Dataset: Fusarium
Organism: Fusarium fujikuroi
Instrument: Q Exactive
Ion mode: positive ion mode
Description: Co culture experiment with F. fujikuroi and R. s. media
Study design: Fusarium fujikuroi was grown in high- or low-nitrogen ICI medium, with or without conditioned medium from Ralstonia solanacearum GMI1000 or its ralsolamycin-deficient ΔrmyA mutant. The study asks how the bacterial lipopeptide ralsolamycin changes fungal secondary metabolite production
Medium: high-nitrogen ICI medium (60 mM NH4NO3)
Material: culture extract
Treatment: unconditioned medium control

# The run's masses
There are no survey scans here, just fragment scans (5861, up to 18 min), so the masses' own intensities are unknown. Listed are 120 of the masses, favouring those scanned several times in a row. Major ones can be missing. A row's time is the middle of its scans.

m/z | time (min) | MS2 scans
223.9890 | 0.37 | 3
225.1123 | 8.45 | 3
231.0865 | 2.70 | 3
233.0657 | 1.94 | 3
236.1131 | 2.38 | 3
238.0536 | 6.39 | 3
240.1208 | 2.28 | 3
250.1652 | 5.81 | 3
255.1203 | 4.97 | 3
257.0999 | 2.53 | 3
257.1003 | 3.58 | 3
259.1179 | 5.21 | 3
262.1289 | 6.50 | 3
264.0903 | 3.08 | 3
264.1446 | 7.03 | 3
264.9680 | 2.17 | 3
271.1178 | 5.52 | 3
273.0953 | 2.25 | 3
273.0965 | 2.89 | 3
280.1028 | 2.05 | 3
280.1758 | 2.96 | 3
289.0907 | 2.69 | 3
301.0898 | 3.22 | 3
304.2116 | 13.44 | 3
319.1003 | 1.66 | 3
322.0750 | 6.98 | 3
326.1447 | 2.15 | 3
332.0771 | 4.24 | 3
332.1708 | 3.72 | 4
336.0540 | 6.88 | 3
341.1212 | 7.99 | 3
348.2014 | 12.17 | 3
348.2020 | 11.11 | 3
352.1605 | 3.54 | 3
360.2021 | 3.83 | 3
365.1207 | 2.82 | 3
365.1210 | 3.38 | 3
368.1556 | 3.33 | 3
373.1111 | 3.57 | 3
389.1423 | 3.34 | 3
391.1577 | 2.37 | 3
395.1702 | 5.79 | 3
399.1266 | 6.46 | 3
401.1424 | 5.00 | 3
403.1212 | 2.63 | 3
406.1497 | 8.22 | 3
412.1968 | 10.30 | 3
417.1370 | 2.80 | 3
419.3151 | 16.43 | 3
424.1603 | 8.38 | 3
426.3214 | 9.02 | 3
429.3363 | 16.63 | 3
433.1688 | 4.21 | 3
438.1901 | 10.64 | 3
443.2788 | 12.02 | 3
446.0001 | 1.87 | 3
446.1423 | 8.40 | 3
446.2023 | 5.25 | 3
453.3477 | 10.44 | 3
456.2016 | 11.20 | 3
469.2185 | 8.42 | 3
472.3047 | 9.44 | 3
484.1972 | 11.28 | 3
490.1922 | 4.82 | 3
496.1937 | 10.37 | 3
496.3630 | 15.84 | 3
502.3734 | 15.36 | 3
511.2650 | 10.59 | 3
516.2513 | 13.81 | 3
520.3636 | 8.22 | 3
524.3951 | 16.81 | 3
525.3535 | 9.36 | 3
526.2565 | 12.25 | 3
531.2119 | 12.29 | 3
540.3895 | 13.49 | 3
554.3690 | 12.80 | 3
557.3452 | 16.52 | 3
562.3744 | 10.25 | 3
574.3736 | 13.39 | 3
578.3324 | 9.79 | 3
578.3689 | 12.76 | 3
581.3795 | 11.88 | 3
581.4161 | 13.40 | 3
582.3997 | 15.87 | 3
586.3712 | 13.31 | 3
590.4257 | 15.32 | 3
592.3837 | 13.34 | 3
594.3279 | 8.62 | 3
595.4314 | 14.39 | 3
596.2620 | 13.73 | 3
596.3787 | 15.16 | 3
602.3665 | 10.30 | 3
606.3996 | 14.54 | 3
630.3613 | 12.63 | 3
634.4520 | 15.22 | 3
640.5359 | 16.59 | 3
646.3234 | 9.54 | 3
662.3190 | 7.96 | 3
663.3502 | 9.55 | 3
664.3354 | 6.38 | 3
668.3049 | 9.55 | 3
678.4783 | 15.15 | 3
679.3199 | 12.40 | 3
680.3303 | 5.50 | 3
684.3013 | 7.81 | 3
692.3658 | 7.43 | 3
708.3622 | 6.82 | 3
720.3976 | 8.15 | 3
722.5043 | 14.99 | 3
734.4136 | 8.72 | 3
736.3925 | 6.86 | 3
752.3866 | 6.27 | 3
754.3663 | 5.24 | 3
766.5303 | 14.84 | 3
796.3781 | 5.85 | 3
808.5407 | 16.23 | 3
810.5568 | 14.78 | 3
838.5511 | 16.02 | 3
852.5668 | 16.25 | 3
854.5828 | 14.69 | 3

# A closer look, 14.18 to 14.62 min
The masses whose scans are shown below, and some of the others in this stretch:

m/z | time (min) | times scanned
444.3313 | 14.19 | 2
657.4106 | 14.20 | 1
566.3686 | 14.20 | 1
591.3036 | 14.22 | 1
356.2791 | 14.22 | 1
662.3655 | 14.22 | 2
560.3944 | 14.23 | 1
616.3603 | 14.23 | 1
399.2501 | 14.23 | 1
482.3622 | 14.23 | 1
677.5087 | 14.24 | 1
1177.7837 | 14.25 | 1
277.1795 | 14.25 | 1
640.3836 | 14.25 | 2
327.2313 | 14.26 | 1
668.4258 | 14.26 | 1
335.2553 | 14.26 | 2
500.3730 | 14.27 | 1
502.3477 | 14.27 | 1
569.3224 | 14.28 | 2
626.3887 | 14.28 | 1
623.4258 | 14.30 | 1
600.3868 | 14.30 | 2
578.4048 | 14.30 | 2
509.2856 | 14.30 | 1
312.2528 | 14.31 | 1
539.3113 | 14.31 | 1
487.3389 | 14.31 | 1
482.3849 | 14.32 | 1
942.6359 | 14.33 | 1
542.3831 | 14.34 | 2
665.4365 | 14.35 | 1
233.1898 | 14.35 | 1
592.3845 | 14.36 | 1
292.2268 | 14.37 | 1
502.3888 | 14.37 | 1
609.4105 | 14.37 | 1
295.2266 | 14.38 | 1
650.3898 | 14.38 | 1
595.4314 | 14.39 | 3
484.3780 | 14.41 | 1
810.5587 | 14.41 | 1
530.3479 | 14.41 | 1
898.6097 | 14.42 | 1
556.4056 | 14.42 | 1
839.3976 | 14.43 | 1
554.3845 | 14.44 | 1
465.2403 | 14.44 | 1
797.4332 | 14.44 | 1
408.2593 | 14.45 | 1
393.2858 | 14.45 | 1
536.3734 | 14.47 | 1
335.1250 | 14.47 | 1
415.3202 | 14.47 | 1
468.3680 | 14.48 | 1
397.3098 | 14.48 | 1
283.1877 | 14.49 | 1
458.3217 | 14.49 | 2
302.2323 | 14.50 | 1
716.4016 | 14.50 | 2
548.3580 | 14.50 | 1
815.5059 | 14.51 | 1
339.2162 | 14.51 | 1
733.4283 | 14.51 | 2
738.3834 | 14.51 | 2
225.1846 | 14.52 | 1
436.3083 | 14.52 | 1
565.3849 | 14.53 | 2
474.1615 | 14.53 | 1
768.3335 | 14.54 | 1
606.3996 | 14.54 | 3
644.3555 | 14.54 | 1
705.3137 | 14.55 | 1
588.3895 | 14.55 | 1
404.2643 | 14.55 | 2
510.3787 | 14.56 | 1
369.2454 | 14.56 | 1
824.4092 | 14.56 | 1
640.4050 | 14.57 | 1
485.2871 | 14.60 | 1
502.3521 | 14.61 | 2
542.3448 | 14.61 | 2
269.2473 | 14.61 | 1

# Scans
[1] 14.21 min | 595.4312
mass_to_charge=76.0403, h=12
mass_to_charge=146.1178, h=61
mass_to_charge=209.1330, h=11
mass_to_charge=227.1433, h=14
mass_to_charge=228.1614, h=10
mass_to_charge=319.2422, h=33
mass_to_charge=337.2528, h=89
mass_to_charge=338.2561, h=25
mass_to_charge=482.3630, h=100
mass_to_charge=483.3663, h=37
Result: C33H59N2O7+; most likely C33H55NO7 as [M+NH4]+. No structure assigned. Estimated probability 0.90.
Fragment ions:
- 76.0403: C2H6NO2+
- 146.1178: C7H16NO2+
- 209.1330: C16H17+
- 227.1433: C16H19O+
- 319.2422: C24H31+
- 482.3630: C31H48NO3+

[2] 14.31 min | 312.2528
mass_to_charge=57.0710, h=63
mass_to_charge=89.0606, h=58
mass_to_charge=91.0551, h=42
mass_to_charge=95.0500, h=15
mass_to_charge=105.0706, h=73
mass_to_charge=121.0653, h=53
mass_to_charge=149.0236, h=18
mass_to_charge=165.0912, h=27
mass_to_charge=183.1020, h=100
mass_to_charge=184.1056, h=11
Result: Tentatively NP-40, CC(C)(C)CC(C)(C)c1ccc(OCCOCCO)cc1 (C18H30O3, [M+NH4]+). Estimated probability 0.51.
Possible structures for C18H30O3 [M+NH4]+ (probability):
- NP-40, CC(C)(C)CC(C)(C)c1ccc(OCCOCCO)cc1 0.51
- 2-[2-[2-(2,4,4-trimethylpentan-2-yl)phenoxy]ethoxy]ethanol, CC(C)(C)CC(C)(C)c1ccccc1OCCOCCO 0.04
- none of these 0.45
Fragment ions:
- 57.0710: C4H9+
- 91.0551: C7H7+
- 95.0500: C6H7O+
- 105.0706: C8H9+
- 121.0653: C8H9O+
- 165.0912: C10H13O2+
- 183.1020: C10H15O3+

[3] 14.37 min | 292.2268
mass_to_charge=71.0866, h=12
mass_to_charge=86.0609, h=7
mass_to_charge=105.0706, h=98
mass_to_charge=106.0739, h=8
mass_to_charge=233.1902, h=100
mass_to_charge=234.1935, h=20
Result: Ion formula C18H30NO2+; adduct and structure open. Estimated probability 0.99.
Fragment ions:
- 71.0866: C5H11+
- 86.0609: C4H8NO+
- 105.0706: C8H9+
- 233.1902: C16H25O+ (C2H5NO lost)

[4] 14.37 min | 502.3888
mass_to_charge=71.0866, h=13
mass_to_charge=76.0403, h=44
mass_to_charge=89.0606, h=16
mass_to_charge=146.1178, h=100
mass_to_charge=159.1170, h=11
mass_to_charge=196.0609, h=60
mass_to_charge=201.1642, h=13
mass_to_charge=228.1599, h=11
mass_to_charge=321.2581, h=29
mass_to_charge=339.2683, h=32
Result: Best ion formula, uncertain: C31H52NO4+. Estimated probability 0.68.
Fragment ions:
- 71.0866: C5H11+
- 76.0403: C2H6NO2+
- 146.1178: C7H16NO2+
- 159.1170: C12H15+
- 196.0609: C9H10NO4+
- 201.1642: C15H21+
- 228.1599: C12H22NO3+
- 339.2683: C24H35O+

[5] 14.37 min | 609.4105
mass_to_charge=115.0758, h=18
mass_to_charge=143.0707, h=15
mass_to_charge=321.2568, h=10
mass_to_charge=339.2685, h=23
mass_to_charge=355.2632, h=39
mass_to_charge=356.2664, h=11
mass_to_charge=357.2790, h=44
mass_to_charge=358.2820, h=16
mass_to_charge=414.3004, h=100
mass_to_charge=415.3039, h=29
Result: Ion formula C33H57N2O8+; adduct and structure open. Another ion of the same compound would help confirm this. Estimated probability 0.96.
Fragment ions:
- 115.0758: C6H11O2+
- 339.2685: C24H35O+
- 355.2632: C24H35O2+
- 357.2790: C24H37O2+
- 414.3004: C26H40NO3+

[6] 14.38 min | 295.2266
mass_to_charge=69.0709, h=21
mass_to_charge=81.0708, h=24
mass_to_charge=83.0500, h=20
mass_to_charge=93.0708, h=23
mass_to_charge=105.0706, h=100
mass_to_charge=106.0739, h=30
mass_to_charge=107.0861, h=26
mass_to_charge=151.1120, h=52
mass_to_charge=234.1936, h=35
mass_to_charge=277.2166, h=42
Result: Comes out with scan 2, and the two masses fit one molecule, C18H30O3, as [M+NH4]+ there and [M+H]+ here. The ion is then C18H31O3+.
Fragment ions:
- 69.0709: C5H9+
- 81.0708: C6H9+
- 83.0500: C5H7O+
- 93.0708: C7H9+
- 105.0706: C8H9+
- 107.0861: C8H11+
- 151.1120: C10H15O+
- 277.2166: C18H29O2+ (H2O lost)

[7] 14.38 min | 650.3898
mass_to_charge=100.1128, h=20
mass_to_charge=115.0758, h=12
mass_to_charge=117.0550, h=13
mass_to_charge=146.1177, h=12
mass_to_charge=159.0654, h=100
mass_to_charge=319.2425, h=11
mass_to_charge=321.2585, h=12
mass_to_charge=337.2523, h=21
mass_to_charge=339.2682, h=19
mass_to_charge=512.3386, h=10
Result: Candidate ion formulas, none certain: C35H56NO10+ 0.58. Assuming C35H56NO10+: assigned product ions: 512.3386 C31H46NO5+, 339.2682 C24H35O+, 337.2523 C24H33O+, 321.2585 C24H33+, 319.2425 C24H31+, 159.0654 C7H11O4+, 117.0550 C5H9O3+, 115.0758 C6H11O2+.

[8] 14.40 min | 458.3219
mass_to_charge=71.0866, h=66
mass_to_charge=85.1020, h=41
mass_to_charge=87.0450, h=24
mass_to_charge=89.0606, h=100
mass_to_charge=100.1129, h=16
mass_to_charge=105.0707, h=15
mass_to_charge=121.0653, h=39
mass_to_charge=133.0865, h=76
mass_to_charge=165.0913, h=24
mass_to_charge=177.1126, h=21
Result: Fragments with one fitting formula: 133.0865 C6H13O3+, 121.0653 C8H9O+, 105.0707 C8H9+, 100.1129 C6H14N+, 89.0606 C4H9O2+, 87.0450 C4H7O2+, 85.1020 C6H13+. Possible markers: 133.0865 (polyethylene glycol unit), 89.0606 (polyethylene glycol unit).

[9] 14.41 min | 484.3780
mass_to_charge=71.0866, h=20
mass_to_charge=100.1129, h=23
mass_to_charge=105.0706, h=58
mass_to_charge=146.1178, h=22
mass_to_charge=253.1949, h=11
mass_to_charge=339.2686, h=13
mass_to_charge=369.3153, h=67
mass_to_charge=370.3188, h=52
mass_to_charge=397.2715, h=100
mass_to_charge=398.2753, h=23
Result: Best ion formula, uncertain: C31H50NO3+. Estimated probability 0.59.
Fragment ions:
- 71.0866: C5H11+
- 100.1129: C6H14N+
- 105.0706: C8H9+
- 146.1178: C7H16NO2+
- 253.1949: C19H25+
- 339.2686: C24H35O+
- 369.3153: C26H41O+

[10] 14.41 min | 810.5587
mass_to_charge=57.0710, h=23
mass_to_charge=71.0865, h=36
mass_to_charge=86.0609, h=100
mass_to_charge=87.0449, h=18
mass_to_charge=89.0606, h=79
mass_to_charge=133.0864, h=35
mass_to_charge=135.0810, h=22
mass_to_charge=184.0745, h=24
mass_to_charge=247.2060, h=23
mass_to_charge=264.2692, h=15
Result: Fragments with one fitting formula: 135.0810 C9H11O+, 133.0864 C6H13O3+, 89.0606 C4H9O2+, 87.0449 C4H7O2+, 86.0609 C4H8NO+. Possible markers: 133.0864 (polyethylene glycol unit), 89.0606 (polyethylene glycol unit).

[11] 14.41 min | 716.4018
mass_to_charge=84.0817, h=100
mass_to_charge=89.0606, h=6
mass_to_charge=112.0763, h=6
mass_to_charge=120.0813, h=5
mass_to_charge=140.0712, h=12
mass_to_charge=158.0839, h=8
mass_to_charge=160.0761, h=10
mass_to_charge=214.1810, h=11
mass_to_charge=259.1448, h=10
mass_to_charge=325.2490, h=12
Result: Fragments with one fitting formula: 140.0712 C7H10NO2+, 120.0813 C8H10N+, 112.0763 C6H10NO+, 89.0606 C4H9O2+, 84.0817 C5H10N+. Possible markers: 84.0817 (lysine or pipecolate immonium).

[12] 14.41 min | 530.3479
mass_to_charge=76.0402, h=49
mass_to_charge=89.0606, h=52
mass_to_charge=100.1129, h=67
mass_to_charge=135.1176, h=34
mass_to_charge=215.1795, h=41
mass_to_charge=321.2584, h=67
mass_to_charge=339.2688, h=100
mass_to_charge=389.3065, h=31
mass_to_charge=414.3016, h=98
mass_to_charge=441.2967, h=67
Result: Best ion formula, uncertain: C31H48NO6+. Estimated probability 0.65.
Fragment ions:
- 76.0402: C2H6NO2+
- 100.1129: C6H14N+
- 135.1176: C10H15+
- 215.1795: C16H23+
- 321.2584: C24H33+
- 339.2688: C24H35O+
- 389.3065: C25H41O3+
- 414.3016: C26H40NO3+

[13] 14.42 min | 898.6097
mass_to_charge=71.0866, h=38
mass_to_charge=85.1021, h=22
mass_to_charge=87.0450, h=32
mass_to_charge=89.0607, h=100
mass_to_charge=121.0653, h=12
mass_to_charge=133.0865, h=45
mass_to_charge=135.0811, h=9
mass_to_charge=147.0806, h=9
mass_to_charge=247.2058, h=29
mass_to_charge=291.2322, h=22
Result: [M+NH4]+ of C45H84O16; a weak lead is CCCCCCCCCc1ccc(OCCOCCOCCOCCOCCOCCOCCOCCOCCOCCOCCOCCOCCOCCOCCO)cc1 or something close to it. Estimated probability 0.52.
Possible structures for C45H84O16 [M+NH4]+ (probability):
- CCCCCCCCCc1ccc(OCCOCCOCCOCCOCCOCCOCCOCCOCCOCCOCCOCCOCCOCCOCCO)cc1 0.39
- CCC(C)CCC(CC)c1ccc(OCCOCCOCCOCCOCCOCCOCCOCCOCCOCCOCCOCCOCCOCCOCCO)cc1 0.04
- none of these 0.57
Fragment ions:
- 71.0866: C5H11+
- 85.1021: C6H13+
- 87.0450: C4H7O2+
- 89.0607: C4H9O2+
- 121.0653: C8H9O+
- 133.0865: C6H13O3+
- 135.0811: C9H11O+
- 147.0806: C10H11O+
- 247.2058: C17H27O+
- 291.2322: C19H31O2+

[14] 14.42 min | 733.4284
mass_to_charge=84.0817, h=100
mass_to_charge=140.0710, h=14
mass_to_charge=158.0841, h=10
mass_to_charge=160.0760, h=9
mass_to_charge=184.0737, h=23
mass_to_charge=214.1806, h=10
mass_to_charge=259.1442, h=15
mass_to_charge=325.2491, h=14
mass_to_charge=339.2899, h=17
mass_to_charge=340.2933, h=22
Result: Fragments with one fitting formula: 140.0710 C7H10NO2+, 84.0817 C5H10N+. Possible markers: 84.0817 (lysine or pipecolate immonium).

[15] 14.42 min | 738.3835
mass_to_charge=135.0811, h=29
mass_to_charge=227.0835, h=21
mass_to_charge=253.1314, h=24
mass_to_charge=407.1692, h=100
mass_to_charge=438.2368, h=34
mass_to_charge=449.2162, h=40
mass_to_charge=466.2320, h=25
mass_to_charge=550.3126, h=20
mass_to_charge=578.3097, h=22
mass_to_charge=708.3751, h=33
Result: Neutral losses: CH2O to 708.3751. Fragments with one fitting formula: 135.0811 C9H11O+.

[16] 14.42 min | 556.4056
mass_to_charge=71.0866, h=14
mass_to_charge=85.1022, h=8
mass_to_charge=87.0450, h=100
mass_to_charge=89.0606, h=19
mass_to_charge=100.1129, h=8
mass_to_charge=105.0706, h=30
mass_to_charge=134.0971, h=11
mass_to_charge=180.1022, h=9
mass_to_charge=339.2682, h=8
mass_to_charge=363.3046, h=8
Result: Fragments with one fitting formula: 134.0971 C9H12N+, 105.0706 C8H9+, 100.1129 C6H14N+, 89.0606 C4H9O2+, 87.0450 C4H7O2+, 85.1022 C6H13+. Possible markers: 89.0606 (polyethylene glycol unit).

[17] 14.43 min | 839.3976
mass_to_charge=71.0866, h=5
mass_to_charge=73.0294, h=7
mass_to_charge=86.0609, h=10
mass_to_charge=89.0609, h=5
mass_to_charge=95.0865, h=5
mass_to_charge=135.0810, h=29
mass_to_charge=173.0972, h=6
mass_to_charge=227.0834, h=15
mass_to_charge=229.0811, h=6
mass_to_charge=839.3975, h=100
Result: Fragments with one fitting formula: 135.0810 C9H11O+, 95.0865 C7H11+, 86.0609 C4H8NO+.

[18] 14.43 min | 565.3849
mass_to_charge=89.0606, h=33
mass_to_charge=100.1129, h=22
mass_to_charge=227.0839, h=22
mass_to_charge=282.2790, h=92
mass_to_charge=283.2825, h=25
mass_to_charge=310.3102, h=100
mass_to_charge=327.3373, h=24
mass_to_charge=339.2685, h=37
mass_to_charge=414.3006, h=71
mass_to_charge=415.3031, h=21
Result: Best ion formula, uncertain: C31H53N2O7+. Another ion of the same compound would help confirm this. Estimated probability 0.73.
Fragment ions:
- 100.1129: C6H14N+
- 282.2790: C18H36NO+
- 310.3102: C20H40NO+
- 327.3373: C20H43N2O+
- 339.2685: C24H35O+
- 414.3006: C26H40NO3+

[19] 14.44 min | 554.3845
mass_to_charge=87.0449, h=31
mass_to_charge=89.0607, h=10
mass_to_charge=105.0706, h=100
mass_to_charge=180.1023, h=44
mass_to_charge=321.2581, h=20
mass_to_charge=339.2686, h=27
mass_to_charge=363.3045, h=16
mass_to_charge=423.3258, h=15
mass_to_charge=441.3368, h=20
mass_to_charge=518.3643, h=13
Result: C34H52NO5+; most likely C34H51NO5 as [M+H]+. No structure assigned. Estimated probability 0.91.
Possible structures for C34H51NO5 [M+H]+ (probability):
- CC(CCC(=O)NCC(=O)OCCc1ccccc1)C1CCC2C3CCC4CC(O)CCC4(C)C3CC(O)C12C (in silico) 0.11
- CC(CCC(=O)NCC(=O)OCCc1ccccc1)C1CCC2C3C(O)CC4CCCCC4(C)C3CC(O)C12C (in silico) 0.03
- none of these 0.86
Fragment ions:
- 87.0449: C4H7O2+
- 105.0706: C8H9+
- 180.1023: C10H14NO2+
- 321.2581: C24H33+
- 339.2686: C24H35O+
- 363.3045: C27H39+
- 423.3258: C29H43O2+
- 441.3368: C29H45O3+
- 518.3643: C34H48NO3+ (2 H2O lost)

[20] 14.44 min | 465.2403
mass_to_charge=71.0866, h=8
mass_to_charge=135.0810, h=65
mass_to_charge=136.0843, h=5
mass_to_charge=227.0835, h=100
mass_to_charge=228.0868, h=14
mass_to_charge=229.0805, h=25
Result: [M+H]+ of C26H37ClO5; a weak lead is CCCCOCC(O)COc1ccc(C(C)(C)c2ccc(OCC(O)CCl)c(C)c2)cc1 or something close to it. Estimated probability 0.51.
Fragment ions:
- 71.0866: C5H11+
- 135.0810: C9H11O+
- 227.0835: C12H16ClO2+

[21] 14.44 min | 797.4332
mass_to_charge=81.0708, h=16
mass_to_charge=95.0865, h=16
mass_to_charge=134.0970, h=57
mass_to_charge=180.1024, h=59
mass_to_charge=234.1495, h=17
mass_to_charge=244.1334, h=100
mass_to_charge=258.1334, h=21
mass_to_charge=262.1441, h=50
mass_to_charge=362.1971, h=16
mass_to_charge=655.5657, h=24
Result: Fragments with one fitting formula: 134.0970 C9H12N+, 95.0865 C7H11+, 81.0708 C6H9+.

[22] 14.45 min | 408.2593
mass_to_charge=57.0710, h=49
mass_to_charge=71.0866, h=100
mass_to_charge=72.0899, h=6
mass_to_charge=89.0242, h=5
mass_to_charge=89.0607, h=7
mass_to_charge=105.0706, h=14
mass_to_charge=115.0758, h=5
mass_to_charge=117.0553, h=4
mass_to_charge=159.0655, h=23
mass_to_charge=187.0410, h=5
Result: Fragments with one fitting formula: 105.0706 C8H9+, 89.0607 C4H9O2+.

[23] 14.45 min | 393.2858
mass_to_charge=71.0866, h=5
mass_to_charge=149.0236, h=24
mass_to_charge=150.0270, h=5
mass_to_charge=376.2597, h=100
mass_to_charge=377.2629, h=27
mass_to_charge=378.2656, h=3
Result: Best ion formula, uncertain: C21H37N4O3+. Estimated probability 0.64.
Possible structures for C21H33N3O3 [M+NH4]+ (probability):
- CC(C)(C)C(=O)Nc1cc(NC(=O)C(C)(C)C)cc(NC(=O)C(C)(C)C)c1 0.25
- none of these 0.75
Fragment ions:
- 71.0866: C5H11+
- 149.0236: C8H5O3+
- 376.2597: C21H34N3O3+ (NH3 lost)

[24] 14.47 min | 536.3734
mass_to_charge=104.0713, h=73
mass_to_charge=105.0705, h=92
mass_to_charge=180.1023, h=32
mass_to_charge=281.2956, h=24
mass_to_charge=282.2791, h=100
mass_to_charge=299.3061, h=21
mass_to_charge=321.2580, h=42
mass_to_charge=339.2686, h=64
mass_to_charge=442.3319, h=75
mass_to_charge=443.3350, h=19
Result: Best ion formula, uncertain: C34H50NO4+. Another ion of the same compound would help confirm this. Estimated probability 0.89.
Fragment ions:
- 104.0713: C4H10NO2+
- 105.0705: C8H9+
- 180.1023: C10H14NO2+
- 282.2791: C18H36NO+
- 321.2580: C24H33+
- 339.2686: C24H35O+
- 442.3319: C28H44NO3+ (C6H6O lost)

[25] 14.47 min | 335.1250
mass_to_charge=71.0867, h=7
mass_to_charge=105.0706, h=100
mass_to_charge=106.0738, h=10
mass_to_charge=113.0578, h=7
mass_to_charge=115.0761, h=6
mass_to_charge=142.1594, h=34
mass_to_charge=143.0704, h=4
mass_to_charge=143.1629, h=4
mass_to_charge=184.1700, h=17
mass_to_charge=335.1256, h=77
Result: [M+Na]+ of C19H20O4; probably Benzyl butyl phthalate, CCCCOC(=O)c1ccccc1C(=O)OCc1ccccc1 or a near isomer. Another ion of the same compound would help confirm this. Estimated probability 0.86.
Fragment ions:
- 105.0706: C8H9+
- 113.0578: C4H10NaO2+
- 115.0761: C6H11O2+
- 335.1256: C19H20NaO4+ precursor

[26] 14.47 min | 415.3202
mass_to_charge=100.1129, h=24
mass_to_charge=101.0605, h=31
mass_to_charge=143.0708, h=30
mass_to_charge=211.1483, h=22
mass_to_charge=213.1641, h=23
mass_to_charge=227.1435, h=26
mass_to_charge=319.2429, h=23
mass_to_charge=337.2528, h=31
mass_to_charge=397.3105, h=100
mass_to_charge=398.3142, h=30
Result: Ion formula C27H43O3+; adduct and structure open. Estimated probability 1.00.
Fragment ions:
- 101.0605: C5H9O2+
- 211.1483: C16H19+
- 213.1641: C16H21+
- 227.1435: C16H19O+
- 319.2429: C24H31+
- 337.2528: C24H33O+
- 397.3105: C27H41O2+ (H2O lost)

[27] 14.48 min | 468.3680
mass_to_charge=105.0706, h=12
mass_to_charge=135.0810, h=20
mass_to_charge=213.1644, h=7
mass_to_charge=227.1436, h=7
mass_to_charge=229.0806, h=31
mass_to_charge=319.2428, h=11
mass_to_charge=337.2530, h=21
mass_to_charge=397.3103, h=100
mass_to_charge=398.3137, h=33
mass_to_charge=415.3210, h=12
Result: [M+NH4]+ of C27H46O5; a weak lead is CCCOC(=O)CCC(C)C1CCC2C3C(O)CC4CC(O)CCC4(C)C3CC(O)C12C or something close to it. Estimated probability 0.50.
Possible structures for C27H46O5 [M+NH4]+ (probability):
- CCCOC(=O)CCC(C)C1CCC2C3C(O)CC4CC(O)CCC4(C)C3CC(O)C12C 0.05
- CC(C)OC(=O)CCC(C)C1CCC2C3C(O)CC4CC(O)CCC4(C)C3CC(O)C12C 0.05
- none of these 0.90
Fragment ions:
- 105.0706: C8H9+
- 135.0810: C9H11O+
- 213.1644: C16H21+
- 227.1436: C16H19O+
- 337.2530: C24H33O+
- 397.3103: C27H41O2+
- 415.3210: C27H43O3+ (2 H2O + NH3 lost)

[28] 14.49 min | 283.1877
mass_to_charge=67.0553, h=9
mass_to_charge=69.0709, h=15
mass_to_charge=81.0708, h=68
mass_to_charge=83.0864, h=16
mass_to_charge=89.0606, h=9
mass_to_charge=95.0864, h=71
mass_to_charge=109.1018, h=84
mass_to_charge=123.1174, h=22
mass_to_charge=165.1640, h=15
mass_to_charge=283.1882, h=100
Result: C14H28NaO4+; most likely C14H28O4 as [M+Na]+. No structure assigned. Estimated probability 0.93.
Fragment ions:
- 67.0553: C5H7+
- 69.0709: C5H9+
- 81.0708: C6H9+
- 83.0864: C6H11+
- 95.0864: C7H11+
- 109.1018: C8H13+
- 123.1174: C9H15+
- 165.1640: C12H21+
- 283.1882: C14H28NaO4+ precursor

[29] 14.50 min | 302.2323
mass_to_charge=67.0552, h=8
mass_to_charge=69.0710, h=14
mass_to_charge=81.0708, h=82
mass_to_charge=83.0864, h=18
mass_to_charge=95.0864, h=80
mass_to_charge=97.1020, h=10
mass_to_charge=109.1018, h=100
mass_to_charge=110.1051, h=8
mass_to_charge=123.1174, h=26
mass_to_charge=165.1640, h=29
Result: C16H32NO4+; most likely C16H28O4 as [M+NH4]+. No structure assigned. Estimated probability 0.97.
Fragment ions:
- 67.0552: C5H7+
- 69.0710: C5H9+
- 81.0708: C6H9+
- 83.0864: C6H11+
- 95.0864: C7H11+
- 97.1020: C7H13+
- 109.1018: C8H13+
- 123.1174: C9H15+
- 165.1640: C12H21+

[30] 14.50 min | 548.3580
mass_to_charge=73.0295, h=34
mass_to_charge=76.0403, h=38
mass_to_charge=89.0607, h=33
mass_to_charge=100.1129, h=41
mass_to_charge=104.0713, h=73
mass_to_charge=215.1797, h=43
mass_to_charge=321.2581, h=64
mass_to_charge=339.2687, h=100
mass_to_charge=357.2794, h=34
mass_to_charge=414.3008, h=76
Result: C31H50NO7+; most likely C31H49NO7 as [M+H]+. No structure assigned. Estimated probability 0.86. Class: Steroids and steroid derivatives.
Possible structures for C31H49NO7 [M+H]+ (probability):
- CC(=O)CCC(=O)OC1CCC2(C)C(CCC3C2CC(O)C2(C)C(C(C)CCC(=O)NCC(=O)O)CCC32)C1 (in silico) 0.10
- CC(=O)CCC(=O)OC1CC2C(CCC3CC(O)CCC32C)C2CCC(C(C)CCC(=O)NCC(=O)O)C12C (in silico) 0.04
- none of these 0.86
Fragment ions:
- 73.0295: C3H5O2+
- 76.0403: C2H6NO2+
- 100.1129: C6H14N+
- 104.0713: C4H10NO2+
- 215.1797: C16H23+
- 321.2581: C24H33+
- 339.2687: C24H35O+
- 357.2794: C24H37O2+
- 414.3008: C26H40NO3+

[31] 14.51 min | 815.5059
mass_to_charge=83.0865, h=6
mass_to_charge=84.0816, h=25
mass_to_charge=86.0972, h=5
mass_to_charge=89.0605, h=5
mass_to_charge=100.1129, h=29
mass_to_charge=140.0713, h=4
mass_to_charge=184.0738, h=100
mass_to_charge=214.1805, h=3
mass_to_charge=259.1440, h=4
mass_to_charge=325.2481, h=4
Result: Fragments with one fitting formula: 100.1129 C6H14N+, 84.0816 C5H10N+, 83.0865 C6H11+. Possible markers: 84.0816 (lysine or pipecolate immonium).

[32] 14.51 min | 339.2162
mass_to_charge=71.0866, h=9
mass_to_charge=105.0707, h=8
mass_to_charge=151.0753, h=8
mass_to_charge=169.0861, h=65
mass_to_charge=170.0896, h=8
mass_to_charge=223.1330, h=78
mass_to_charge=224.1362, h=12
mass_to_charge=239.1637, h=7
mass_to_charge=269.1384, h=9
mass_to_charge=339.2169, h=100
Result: C19H31O5+; most likely C19H30O5 as [M+H]+. No structure assigned. Estimated probability 0.89.
Fragment ions:
- 71.0866: C5H11+
- 105.0707: C8H9+
- 151.0753: C9H11O2+
- 169.0861: C9H13O3+
- 223.1330: C13H19O3+
- 239.1637: C14H23O3+
- 269.1384: C14H21O5+ (C5H10 lost)
- 339.2169: C19H31O5+ precursor

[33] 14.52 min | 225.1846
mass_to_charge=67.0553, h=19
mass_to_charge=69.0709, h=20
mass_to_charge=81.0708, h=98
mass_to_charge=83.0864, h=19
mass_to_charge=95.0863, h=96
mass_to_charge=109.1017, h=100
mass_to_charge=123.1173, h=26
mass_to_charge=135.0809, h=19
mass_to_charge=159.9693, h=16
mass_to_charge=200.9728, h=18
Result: Fragments with one fitting formula: 123.1173 C9H15+, 109.1017 C8H13+, 95.0863 C7H11+, 83.0864 C6H11+, 81.0708 C6H9+.

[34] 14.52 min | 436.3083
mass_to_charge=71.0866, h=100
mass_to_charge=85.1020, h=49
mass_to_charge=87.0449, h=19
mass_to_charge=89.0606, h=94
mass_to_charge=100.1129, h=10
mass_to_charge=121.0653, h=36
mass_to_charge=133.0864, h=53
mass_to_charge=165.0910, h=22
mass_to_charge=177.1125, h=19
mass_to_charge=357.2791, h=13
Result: Fragments with one fitting formula: 133.0864 C6H13O3+, 121.0653 C8H9O+, 100.1129 C6H14N+, 89.0606 C4H9O2+, 87.0449 C4H7O2+, 85.1020 C6H13+. Possible markers: 133.0864 (polyethylene glycol unit), 89.0606 (polyethylene glycol unit).

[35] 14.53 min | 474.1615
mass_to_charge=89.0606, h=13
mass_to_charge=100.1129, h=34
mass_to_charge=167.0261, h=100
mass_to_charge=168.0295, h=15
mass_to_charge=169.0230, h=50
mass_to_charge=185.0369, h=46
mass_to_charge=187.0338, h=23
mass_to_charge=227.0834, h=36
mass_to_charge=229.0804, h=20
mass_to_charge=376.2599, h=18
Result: Fragments with one fitting formula: 100.1129 C6H14N+, 89.0606 C4H9O2+.

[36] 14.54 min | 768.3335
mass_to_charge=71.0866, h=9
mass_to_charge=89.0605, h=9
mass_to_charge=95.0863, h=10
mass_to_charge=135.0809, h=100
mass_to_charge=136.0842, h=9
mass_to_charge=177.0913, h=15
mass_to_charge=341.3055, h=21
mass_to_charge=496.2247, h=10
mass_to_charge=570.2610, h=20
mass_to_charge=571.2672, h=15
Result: Fragments with one fitting formula: 135.0809 C9H11O+, 95.0863 C7H11+, 89.0605 C4H9O2+.

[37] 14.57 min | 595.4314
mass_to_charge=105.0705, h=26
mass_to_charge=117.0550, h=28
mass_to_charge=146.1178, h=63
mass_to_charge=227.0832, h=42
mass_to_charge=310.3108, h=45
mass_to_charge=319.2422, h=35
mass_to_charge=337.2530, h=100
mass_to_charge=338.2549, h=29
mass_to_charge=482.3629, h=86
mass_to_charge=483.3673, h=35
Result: C33H59N2O7+; most likely C33H55NO7 as [M+NH4]+. No structure assigned. Estimated probability 0.86.
Fragment ions:
- 105.0705: C8H9+
- 117.0550: C5H9O3+
- 146.1178: C7H16NO2+
- 227.0832: C13H11N2O2+
- 310.3108: C20H40NO+
- 319.2422: C24H31+
- 482.3629: C31H48NO3+

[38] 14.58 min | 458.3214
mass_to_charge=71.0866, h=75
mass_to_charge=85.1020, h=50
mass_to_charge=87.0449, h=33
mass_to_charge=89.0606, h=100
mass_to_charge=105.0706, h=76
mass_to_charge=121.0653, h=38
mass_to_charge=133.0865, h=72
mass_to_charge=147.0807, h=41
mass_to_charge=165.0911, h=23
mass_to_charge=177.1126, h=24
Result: Fragments with one fitting formula: 133.0865 C6H13O3+, 121.0653 C8H9O+, 105.0706 C8H9+, 89.0606 C4H9O2+, 87.0449 C4H7O2+, 85.1020 C6H13+. Possible markers: 133.0865 (polyethylene glycol unit), 89.0606 (polyethylene glycol unit).

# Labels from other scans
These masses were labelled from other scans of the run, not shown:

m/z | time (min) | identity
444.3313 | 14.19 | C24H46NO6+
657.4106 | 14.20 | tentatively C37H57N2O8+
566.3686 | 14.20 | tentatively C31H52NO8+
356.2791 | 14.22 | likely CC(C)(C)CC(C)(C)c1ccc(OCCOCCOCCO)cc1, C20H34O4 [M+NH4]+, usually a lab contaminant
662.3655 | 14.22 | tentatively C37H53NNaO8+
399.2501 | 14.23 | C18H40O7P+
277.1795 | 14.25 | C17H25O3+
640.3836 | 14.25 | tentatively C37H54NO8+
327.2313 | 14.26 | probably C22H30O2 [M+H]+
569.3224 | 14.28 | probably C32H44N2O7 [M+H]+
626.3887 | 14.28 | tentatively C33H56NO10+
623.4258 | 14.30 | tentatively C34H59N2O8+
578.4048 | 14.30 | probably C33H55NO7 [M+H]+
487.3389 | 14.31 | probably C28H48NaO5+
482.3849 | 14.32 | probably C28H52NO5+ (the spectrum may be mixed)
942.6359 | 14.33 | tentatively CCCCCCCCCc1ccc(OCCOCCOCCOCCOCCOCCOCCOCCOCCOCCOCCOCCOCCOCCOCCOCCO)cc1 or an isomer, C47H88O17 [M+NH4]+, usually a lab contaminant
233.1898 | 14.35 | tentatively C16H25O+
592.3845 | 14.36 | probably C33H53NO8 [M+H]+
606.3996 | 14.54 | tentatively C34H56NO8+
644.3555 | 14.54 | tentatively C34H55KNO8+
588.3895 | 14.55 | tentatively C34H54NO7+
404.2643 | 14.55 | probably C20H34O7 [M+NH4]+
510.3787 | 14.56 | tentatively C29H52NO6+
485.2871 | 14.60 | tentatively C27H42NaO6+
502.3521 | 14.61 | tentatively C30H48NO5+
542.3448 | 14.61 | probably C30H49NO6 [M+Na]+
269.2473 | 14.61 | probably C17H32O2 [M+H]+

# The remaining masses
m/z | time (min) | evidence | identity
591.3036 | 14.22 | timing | probably [M+Na]+ of the molecule that gives 569.3224 (C32H44N2O7)
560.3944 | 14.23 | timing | probably [M+H-H2O]+ of the molecule that gives 578.4048 (C33H55NO7)
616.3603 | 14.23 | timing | probably [M+K]+ of the molecule that gives 578.4048 (C33H55NO7)
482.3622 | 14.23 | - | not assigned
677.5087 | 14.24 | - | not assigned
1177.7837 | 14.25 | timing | probably [2M+Na]+ of the molecule that gives 578.4048 (C33H55NO7)
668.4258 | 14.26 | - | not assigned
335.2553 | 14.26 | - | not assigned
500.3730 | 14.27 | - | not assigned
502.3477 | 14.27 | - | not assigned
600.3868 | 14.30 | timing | probably [M+Na]+ of the molecule that gives 578.4048 (C33H55NO7)
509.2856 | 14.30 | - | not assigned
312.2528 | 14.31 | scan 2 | tentatively NP-40, C18H30O3 [M+NH4]+, usually a lab contaminant
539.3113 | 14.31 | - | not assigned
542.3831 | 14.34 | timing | probably [M+H-2H2O]+ of the molecule that gives 595.4314 (C33H55NO7)
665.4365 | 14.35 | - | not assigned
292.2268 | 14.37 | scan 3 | C18H30NO2+
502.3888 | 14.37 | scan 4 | tentatively C31H52NO4+
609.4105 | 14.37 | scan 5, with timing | probably [M+NH4]+ of the molecule that gives 592.3845 (C33H53NO8)
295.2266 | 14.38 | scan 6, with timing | probably [M+H]+ of the molecule that gives 312.2528 (tentatively NP-40), usually a lab contaminant
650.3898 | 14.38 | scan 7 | not assigned
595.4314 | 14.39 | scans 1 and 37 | probably C33H55NO7 [M+NH4]+
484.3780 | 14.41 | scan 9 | tentatively C31H50NO3+
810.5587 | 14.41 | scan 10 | not assigned
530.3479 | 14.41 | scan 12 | tentatively C31H48NO6+
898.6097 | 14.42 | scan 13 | tentatively CCCCCCCCCc1ccc(OCCOCCOCCOCCOCCOCCOCCOCCOCCOCCOCCOCCOCCOCCOCCO)cc1 or an isomer, C45H84O16 [M+NH4]+, usually a lab contaminant
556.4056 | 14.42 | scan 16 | not assigned
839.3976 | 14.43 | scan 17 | not assigned
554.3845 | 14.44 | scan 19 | probably C34H51NO5 [M+H]+
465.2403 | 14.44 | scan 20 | tentatively CCCCOCC(O)COc1ccc(C(C)(C)c2ccc(OCC(O)CCl)c(C)c2)cc1 or an isomer, C26H37ClO5 [M+H]+
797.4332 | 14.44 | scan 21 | not assigned
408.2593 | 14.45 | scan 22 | not assigned
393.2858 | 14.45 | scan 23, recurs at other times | tentatively C21H37N4O3+ (perhaps background, or a peak's tail)
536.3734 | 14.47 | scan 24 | tentatively C34H50NO4+
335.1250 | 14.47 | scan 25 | likely Benzyl butyl phthalate or an isomer, C19H20O4 [M+Na]+, usually a lab contaminant
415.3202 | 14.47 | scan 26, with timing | probably [M+H-2H2O]+ of the molecule that gives 468.3680 (C27H46O5)
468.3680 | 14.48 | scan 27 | tentatively CCCOC(=O)CCC(C)C1CCC2C3C(O)CC4CC(O)CCC4(C)C3CC(O)C12C or an isomer, C27H46O5 [M+NH4]+
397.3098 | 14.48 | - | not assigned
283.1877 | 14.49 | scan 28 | probably C14H28O4 [M+Na]+
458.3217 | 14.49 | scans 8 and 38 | not assigned
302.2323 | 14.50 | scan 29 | probably C16H28O4 [M+NH4]+
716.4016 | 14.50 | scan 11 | not assigned
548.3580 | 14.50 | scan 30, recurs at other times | probably C31H49NO7 [M+H]+ (perhaps background, or a peak's tail)
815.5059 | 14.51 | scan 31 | not assigned
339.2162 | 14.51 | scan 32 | probably C19H30O5 [M+H]+
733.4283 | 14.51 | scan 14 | not assigned
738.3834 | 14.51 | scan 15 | not assigned
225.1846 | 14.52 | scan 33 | not assigned
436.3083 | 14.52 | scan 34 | not assigned
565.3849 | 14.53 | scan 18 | tentatively C31H53N2O7+
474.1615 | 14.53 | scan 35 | not assigned
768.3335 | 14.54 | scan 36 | not assigned
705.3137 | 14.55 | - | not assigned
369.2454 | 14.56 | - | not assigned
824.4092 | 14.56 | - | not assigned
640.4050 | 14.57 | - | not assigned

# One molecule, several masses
- At 14.28 min, 2 masses probably come from one molecule, C32H44N2O7: 569.3224 [M+H]+ and 591.3036 [M+Na]+.
- At 14.30 min, 5 masses probably come from one molecule, C33H55NO7: 578.4048 [M+H]+, 600.3868 [M+Na]+, 616.3603 [M+K]+, 560.3944 [M+H-H2O]+ and 1177.7837 [2M+Na]+.
- At 14.31 min, 2 masses probably come from one molecule, tentatively NP-40 (C18H30O3), usually a lab contaminant: 312.2528 [M+NH4]+ and 295.2266 [M+H]+.
- At 14.36 min, 2 masses probably come from one molecule, C33H53NO8: 592.3845 [M+H]+ and 609.4105 [M+NH4]+.
- At 14.39 min, 2 masses probably come from one molecule, C33H55NO7: 595.4314 [M+NH4]+ and 542.3831 [M+H-2H2O]+.
- At 14.48 min, 2 masses probably come from one molecule, tentatively CCCOC(=O)CCC(C)C1CCC2C3C(O)CC4CC(O)CCC4(C)C3CC(O)C12C or an isomer (C27H46O5): 468.3680 [M+NH4]+ and 415.3202 [M+H-2H2O]+.